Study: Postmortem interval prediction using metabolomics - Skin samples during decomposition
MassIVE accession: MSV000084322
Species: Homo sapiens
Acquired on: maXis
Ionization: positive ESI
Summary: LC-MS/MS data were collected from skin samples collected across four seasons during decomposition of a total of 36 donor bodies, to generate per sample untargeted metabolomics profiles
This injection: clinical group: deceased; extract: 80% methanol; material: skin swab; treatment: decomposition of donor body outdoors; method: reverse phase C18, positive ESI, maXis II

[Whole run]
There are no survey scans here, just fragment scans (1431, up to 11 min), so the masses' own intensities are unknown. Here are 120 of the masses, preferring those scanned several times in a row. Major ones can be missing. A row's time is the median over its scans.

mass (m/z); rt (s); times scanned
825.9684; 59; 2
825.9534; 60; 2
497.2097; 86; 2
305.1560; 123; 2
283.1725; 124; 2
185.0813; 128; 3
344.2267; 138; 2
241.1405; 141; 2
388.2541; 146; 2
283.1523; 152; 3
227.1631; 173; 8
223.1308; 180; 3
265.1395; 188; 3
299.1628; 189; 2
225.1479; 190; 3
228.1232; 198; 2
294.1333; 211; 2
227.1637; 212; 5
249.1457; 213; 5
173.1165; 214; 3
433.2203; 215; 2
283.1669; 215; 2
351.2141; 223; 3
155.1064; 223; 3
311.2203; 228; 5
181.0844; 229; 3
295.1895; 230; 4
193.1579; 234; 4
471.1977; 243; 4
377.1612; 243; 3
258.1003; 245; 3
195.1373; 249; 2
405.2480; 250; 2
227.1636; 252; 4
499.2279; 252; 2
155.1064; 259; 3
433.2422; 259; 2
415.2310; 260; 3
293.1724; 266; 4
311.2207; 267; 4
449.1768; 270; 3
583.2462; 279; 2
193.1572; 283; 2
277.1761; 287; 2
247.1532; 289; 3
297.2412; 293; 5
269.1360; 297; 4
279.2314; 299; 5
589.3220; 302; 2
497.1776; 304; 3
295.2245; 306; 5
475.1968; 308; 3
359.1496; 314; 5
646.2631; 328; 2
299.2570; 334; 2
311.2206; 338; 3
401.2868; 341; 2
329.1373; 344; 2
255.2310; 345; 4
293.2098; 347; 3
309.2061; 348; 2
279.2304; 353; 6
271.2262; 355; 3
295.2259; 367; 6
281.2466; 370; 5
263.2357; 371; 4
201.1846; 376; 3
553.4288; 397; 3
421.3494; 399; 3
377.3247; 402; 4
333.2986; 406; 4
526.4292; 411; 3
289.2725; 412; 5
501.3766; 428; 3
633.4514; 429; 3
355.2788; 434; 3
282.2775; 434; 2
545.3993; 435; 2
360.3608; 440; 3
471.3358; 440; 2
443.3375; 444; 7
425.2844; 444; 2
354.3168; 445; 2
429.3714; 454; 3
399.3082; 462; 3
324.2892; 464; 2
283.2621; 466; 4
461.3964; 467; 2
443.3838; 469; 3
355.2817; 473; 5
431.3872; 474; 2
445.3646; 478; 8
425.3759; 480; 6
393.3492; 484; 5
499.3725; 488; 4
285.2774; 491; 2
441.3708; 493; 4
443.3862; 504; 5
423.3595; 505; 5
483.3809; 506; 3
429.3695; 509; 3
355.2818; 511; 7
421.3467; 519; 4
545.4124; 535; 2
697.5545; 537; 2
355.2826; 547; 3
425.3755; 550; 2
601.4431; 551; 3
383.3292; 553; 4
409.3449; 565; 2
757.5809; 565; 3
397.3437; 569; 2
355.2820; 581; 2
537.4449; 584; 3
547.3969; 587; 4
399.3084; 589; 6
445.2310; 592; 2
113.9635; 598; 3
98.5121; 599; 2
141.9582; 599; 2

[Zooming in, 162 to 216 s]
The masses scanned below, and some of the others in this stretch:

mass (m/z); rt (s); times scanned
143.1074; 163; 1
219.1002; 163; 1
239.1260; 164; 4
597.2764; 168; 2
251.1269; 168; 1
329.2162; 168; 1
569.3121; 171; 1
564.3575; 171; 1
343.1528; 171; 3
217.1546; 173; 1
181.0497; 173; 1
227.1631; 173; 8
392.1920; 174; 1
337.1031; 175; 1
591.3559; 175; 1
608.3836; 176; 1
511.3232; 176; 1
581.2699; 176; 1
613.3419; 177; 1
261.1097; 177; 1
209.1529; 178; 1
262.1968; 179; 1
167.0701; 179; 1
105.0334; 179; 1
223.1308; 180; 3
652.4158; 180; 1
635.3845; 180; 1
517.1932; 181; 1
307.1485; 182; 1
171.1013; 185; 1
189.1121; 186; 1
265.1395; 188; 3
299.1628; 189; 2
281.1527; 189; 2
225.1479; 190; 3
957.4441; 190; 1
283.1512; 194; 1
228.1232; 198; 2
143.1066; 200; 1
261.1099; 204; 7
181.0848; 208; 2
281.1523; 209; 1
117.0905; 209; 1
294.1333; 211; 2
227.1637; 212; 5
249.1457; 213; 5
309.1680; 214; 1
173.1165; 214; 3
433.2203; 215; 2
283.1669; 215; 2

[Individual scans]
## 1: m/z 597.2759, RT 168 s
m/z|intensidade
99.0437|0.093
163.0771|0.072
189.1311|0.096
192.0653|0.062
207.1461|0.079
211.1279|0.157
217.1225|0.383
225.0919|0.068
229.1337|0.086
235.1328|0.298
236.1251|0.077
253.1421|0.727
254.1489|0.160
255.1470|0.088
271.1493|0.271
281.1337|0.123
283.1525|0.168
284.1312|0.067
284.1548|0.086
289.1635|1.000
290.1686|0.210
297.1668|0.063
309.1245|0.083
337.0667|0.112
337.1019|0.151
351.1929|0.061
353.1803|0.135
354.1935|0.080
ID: Likely formula C26H44O15 ([M+H]+, ion C26H45O15+).
Assigned peaks: 99.0437 C5H7O2+ | 163.0771 C10H11O2+ | 217.1225 C14H17O2+ | 225.0919 C15H13O2+ | 235.1328 C14H19O3+ | 253.1421 C14H21O4+ | 271.1493 C21H19+ | 281.1337 C22H17+ | 283.1525 C15H23O5+ | 289.1635 C14H25O6+ | 309.1245 C23H17O+ | 353.1803 C15H29O9+

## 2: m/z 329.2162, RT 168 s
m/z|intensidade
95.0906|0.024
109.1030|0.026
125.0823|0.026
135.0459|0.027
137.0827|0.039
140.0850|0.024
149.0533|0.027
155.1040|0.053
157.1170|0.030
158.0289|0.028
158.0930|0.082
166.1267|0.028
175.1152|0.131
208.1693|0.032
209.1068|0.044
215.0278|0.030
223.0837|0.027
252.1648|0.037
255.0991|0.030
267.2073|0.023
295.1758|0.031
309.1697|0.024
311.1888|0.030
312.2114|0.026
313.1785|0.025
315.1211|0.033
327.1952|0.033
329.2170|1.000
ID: By mass alone: 109.1030 C8H13+.

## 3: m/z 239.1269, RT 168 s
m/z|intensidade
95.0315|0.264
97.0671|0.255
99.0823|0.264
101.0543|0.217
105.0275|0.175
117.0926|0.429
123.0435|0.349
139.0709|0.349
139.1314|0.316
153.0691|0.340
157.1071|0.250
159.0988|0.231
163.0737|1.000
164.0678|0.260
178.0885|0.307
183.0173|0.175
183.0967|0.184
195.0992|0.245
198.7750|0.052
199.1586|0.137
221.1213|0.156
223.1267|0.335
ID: Tentative composition C13H19O4+. A better scan would help confirm this. Some main peaks are unassigned, so the spectrum may be mixed.

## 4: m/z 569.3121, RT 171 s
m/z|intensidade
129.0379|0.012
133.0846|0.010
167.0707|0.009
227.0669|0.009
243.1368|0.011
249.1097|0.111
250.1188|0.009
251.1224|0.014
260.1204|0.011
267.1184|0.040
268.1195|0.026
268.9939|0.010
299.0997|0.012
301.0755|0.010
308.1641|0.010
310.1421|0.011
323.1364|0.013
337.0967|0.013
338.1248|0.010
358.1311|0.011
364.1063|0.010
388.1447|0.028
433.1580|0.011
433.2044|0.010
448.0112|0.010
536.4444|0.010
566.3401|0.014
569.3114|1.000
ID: Likely dodecaethylene glycol, OCCOCCOCCOCCOCCOCCOCCOCCOCCOCCOCCOCCO (C24H50O13, [M+Na]+). This ion alone may not settle the call.
Assigned peaks: 133.0846 C6H13O3+ (*CCOCCOCCO) | 167.0707 C9H11O3+ | 299.0997 C10H19O10+ | 301.0755 C9H17O11+ | 337.0967 C9H21O13+ | 569.3114 C24H50NaO13+ (precursor)

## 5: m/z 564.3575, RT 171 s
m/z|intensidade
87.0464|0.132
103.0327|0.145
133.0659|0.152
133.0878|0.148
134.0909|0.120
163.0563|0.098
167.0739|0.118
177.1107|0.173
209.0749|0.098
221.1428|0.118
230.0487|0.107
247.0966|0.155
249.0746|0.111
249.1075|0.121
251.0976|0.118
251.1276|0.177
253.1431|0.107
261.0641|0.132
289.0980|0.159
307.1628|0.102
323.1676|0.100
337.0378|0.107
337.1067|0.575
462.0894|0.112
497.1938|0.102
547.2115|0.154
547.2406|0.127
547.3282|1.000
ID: Comes out with scan 4, and the two masses fit one molecule, C24H50O13, as [M+Na]+ there and [M+NH4]+ here. Likely dodecaethylene glycol, OCCOCCOCCOCCOCCOCCOCCOCCOCCOCCOCCOCCO (C24H50O13, [M+NH4]+). A better scan would help confirm this.
Possible structures for C24H50O13 [M+NH4]+ (probability): dodecaethylene glycol, OCCOCCOCCOCCOCCOCCOCCOCCOCCOCCOCCOCCO, p=0.77 | other, p=0.23
Assigned peaks: 133.0659 C9H9O+ | 133.0878 C6H13O3+ (*CCOCCOCCO) | 177.1107 C8H17O4+ (*CCOCCOCCOCCO) | 230.0487 C5H12NO9+ | 247.0966 C14H15O4+ | 249.0746 C13H13O5+ | 251.1276 C14H19O4+ | 253.1431 C14H21O4+ | 547.3282 C24H51O13+

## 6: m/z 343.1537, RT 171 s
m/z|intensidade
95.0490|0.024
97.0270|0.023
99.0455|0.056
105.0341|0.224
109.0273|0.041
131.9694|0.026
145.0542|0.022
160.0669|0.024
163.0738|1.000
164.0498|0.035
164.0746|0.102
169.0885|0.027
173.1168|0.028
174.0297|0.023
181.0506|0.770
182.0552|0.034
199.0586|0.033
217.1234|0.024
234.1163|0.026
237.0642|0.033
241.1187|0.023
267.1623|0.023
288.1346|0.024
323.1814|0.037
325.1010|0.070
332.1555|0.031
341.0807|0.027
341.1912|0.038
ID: Tentative composition C20H23O5+.
Possible structures for C20H22O5 [M+H]+ (probability): Di(propylene glycol) dibenzoate, CC(COCC(C)OC(=O)c1ccccc1)OC(=O)c1ccccc1, p=0.12 | 2-(2-benzoyloxypropoxy)propyl benzoate, CC(COC(=O)c1ccccc1)OCC(C)OC(=O)c1ccccc1, p=0.07 | other, p=0.81
Assigned peaks: 99.0455 C5H7O2+ | 105.0341 C7H5O+ | 109.0273 C6H5O2+ | 163.0738 C10H11O2+ | 181.0506 C9H9O4+

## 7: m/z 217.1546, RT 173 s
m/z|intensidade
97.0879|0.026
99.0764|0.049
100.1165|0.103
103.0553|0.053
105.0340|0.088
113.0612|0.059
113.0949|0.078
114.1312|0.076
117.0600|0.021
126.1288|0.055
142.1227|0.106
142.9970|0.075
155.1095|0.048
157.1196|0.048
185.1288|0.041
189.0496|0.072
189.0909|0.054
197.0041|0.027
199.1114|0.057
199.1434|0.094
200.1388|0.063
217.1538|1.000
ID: Tentative composition C10H21N2O3+. This spectrum alone may not be enough to confirm it.

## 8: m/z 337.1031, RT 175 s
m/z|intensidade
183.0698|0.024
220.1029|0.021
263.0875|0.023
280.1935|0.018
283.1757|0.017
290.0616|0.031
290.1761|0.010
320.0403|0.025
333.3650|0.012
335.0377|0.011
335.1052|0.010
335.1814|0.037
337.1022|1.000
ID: Tentative composition C18H18NaO5+. This ion alone may not settle the call.

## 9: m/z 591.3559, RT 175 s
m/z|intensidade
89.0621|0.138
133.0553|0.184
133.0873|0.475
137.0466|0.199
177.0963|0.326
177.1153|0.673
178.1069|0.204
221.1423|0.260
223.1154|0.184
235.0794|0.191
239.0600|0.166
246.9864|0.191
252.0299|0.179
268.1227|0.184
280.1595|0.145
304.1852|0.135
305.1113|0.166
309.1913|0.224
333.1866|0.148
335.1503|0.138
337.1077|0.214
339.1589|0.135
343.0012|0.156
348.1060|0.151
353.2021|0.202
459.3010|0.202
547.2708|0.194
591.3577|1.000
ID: Composition C26H55O14+; not identified further. A better scan would help confirm this. Some main peaks are unassigned, so the spectrum may be mixed.

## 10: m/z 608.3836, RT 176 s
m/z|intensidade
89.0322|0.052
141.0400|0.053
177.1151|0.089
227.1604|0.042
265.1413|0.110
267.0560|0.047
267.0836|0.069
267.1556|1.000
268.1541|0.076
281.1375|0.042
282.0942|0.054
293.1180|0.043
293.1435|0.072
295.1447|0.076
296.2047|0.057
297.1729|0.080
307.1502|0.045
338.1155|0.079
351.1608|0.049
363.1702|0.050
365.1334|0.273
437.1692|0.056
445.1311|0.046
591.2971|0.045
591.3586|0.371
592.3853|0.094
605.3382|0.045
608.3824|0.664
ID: Tentative composition C26H58NO14+. A better scan would help confirm this. Some main peaks are unassigned, so the spectrum may be mixed.

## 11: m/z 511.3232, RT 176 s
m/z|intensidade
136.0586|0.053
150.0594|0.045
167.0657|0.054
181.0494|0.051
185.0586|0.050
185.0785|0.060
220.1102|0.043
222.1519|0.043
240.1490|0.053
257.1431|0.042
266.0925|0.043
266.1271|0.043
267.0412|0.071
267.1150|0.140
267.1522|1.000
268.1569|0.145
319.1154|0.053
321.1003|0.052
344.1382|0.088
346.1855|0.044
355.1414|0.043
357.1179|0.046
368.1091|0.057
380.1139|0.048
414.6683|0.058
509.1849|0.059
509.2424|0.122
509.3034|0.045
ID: Composition C26H48NaO8+; not identified further. A better scan would help confirm this. Some main peaks are unassigned, so the spectrum may be mixed.

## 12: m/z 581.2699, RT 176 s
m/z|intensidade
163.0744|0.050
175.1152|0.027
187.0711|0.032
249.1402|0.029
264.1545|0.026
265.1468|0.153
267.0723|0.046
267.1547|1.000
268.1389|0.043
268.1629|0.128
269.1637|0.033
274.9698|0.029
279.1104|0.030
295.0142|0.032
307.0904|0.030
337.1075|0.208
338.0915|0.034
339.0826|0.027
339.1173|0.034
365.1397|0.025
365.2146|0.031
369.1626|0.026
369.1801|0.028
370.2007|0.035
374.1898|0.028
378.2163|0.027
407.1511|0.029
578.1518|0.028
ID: Tentative composition C31H42NaO9+. A better scan would help confirm this.
Assigned peaks: 267.0723 C9H15O9+ | 267.1547 C13H24NaO4+

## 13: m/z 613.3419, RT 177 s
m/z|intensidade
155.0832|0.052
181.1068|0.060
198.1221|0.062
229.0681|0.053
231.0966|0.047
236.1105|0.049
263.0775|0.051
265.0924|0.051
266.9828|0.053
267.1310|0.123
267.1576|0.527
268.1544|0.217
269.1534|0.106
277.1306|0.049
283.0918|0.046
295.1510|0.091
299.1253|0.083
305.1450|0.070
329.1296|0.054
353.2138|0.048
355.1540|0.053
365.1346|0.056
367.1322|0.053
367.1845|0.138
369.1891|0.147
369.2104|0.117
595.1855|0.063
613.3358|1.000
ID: Likely HO-PEG13-OH, OCCOCCOCCOCCOCCOCCOCCOCCOCCOCCOCCOCCOCCO (C26H54O14, [M+Na]+). This ion alone may not settle the call.
Assigned peaks: 181.1068 C7H17O5+ | 263.0775 C10H15O8+ | 277.1306 C12H21O7+ | 353.2138 C16H33O8+ (*CCOCCOCCOCCOCCOCCOCCOCCO) | 369.2104 C16H33O9+ (*OCCOCCOCCOCCOCCOCCOCCOCCO) | 613.3358 C26H54NaO14+ (precursor)

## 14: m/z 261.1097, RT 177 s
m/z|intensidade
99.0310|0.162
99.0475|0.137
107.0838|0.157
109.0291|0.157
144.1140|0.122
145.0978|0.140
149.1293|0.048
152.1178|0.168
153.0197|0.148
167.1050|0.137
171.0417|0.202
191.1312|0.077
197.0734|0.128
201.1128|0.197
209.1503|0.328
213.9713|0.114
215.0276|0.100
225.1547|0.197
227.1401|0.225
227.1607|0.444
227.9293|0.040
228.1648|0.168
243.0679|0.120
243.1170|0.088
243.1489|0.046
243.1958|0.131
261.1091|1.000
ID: Tentative composition C13H18NaO4+. This ion alone may not settle the call.

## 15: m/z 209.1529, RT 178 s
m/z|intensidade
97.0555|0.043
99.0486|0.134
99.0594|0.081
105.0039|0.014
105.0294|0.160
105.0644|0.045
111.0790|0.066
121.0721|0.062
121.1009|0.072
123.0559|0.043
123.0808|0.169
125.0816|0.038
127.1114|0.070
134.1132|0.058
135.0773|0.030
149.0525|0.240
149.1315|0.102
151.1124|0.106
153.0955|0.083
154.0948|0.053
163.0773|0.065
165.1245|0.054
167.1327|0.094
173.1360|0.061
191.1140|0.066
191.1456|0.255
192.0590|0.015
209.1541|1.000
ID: Likely formula C13H20O2 ([M+H]+, ion C13H21O2+).

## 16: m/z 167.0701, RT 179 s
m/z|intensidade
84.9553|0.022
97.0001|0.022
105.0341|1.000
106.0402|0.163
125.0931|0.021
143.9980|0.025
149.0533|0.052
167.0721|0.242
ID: Likely 2-Hydroxyethyl benzoate, O=C(OCCO)c1ccccc1 (C9H10O3, [M+H]+).
Possible structures for C9H10O3 [M+H]+ (probability): 2-Hydroxyethyl benzoate, O=C(OCCO)c1ccccc1, p=0.71 | other, p=0.29
Assigned peaks: 105.0341 C7H5O+ benzoyl | 167.0721 C9H11O3+ (precursor)

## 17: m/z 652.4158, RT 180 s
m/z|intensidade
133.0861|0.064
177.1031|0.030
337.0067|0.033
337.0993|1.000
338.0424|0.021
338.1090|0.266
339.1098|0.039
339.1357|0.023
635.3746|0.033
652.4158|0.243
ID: Tentative composition C28H62NO15+. A better scan would help confirm this.
Assigned peaks: 133.0861 C6H13O3+ | 338.1090 C12H20NO10+ | 652.4158 C28H62NO15+ (precursor)

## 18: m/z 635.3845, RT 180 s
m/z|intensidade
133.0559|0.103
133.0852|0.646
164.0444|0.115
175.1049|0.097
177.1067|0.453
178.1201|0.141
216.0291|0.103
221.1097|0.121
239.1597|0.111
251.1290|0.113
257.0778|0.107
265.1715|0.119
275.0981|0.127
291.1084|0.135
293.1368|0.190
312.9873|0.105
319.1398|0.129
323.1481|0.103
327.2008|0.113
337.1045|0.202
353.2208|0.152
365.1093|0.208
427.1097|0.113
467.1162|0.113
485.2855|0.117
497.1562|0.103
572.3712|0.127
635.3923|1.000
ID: Likely HO-PEG14-OH, OCCOCCOCCOCCOCCOCCOCCOCCOCCOCCOCCOCCOCCOCCO (C28H58O15, [M+H]+).

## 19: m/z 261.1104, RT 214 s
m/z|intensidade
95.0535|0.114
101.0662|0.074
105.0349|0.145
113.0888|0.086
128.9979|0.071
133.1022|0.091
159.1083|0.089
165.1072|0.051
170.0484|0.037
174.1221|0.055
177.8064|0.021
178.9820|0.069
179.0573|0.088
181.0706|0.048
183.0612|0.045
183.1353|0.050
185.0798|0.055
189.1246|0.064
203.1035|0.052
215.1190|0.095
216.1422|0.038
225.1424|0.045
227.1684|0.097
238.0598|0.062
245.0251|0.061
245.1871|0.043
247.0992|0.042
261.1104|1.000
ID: Composition C13H18NaO4+; not identified further. This ion alone may not settle the call.

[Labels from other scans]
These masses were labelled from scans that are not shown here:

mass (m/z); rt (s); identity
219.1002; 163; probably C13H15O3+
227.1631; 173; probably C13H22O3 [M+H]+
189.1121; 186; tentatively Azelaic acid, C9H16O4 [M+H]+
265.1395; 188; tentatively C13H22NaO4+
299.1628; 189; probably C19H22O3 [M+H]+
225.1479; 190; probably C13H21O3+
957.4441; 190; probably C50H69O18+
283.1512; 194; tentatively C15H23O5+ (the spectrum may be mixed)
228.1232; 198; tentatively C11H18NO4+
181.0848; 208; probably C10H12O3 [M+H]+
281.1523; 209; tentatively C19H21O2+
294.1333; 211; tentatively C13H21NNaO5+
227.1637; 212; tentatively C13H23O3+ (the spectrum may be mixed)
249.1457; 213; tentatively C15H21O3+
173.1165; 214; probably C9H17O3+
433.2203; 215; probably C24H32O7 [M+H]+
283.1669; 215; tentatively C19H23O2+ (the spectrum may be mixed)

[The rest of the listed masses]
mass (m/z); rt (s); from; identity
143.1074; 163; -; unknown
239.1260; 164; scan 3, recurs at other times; tentatively C13H19O4+ (the spectrum may be mixed) (perhaps background, or a peak's tail)
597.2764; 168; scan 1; probably C26H44O15 [M+H]+
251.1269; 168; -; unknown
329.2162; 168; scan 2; unknown
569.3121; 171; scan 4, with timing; probably [M+Na]+ of the molecule that gives 564.3575 (likely dodecaethylene glycol), usually a lab contaminant
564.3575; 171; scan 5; likely dodecaethylene glycol, C24H50O13 [M+NH4]+, usually a lab contaminant
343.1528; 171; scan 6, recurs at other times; tentatively C20H23O5+ (perhaps background, or a peak's tail)
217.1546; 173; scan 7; tentatively C10H21N2O3+
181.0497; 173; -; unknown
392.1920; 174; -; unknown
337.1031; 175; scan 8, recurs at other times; tentatively C18H18NaO5+ (perhaps background, or a peak's tail)
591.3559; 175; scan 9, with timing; probably [M+H]+ of the molecule that gives 613.3419 (likely HO-PEG13-OH), usually a lab contaminant
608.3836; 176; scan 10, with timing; probably [M+NH4]+ of the molecule that gives 613.3419 (likely HO-PEG13-OH), usually a lab contaminant
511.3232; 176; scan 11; probably C26H48NaO8+ (the spectrum may be mixed)
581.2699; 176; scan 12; tentatively C31H42NaO9+
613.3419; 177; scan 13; likely HO-PEG13-OH, C26H54O14 [M+Na]+, usually a lab contaminant
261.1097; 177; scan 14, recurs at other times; tentatively C13H18NaO4+ (perhaps background, or a peak's tail)
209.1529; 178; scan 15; probably C13H20O2 [M+H]+
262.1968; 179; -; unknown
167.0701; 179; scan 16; likely 2-Hydroxyethyl benzoate, C9H10O3 [M+H]+, usually a lab contaminant
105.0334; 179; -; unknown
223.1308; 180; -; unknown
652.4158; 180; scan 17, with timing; probably [M+NH4]+ of the molecule that gives 635.3845 (likely HO-PEG14-OH), usually a lab contaminant
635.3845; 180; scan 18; likely HO-PEG14-OH, C28H58O15 [M+H]+, usually a lab contaminant
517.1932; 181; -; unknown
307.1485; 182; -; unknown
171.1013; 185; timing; probably [M+H-H2O]+ of the molecule that gives 189.1121 (tentatively Azelaic acid)
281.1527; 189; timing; probably [M+H-H2O]+ of the molecule that gives 299.1628 (C19H22O3)
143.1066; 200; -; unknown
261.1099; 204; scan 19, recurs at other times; probably C13H18NaO4+ (perhaps background, or a peak's tail)
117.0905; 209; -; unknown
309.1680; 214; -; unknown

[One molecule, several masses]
- At 171 s, 2 masses probably come from one molecule, likely dodecaethylene glycol (C24H50O13), usually a lab contaminant: 564.3575 [M+NH4]+ and 569.3121 [M+Na]+.
- At 177 s, 3 masses probably come from one molecule, likely HO-PEG13-OH (C26H54O14), usually a lab contaminant: 613.3419 [M+Na]+, 591.3559 [M+H]+ and 608.3836 [M+NH4]+.
- At 180 s, 2 masses probably come from one molecule, likely HO-PEG14-OH (C28H58O15), usually a lab contaminant: 635.3845 [M+H]+ and 652.4158 [M+NH4]+.
- At 186 s, 2 masses probably come from one molecule, tentatively Azelaic acid (C9H16O4): 189.1121 [M+H]+ and 171.1013 [M+H-H2O]+.
- At 189 s, 2 masses probably come from one molecule, C19H22O3: 299.1628 [M+H]+ and 281.1527 [M+H-H2O]+.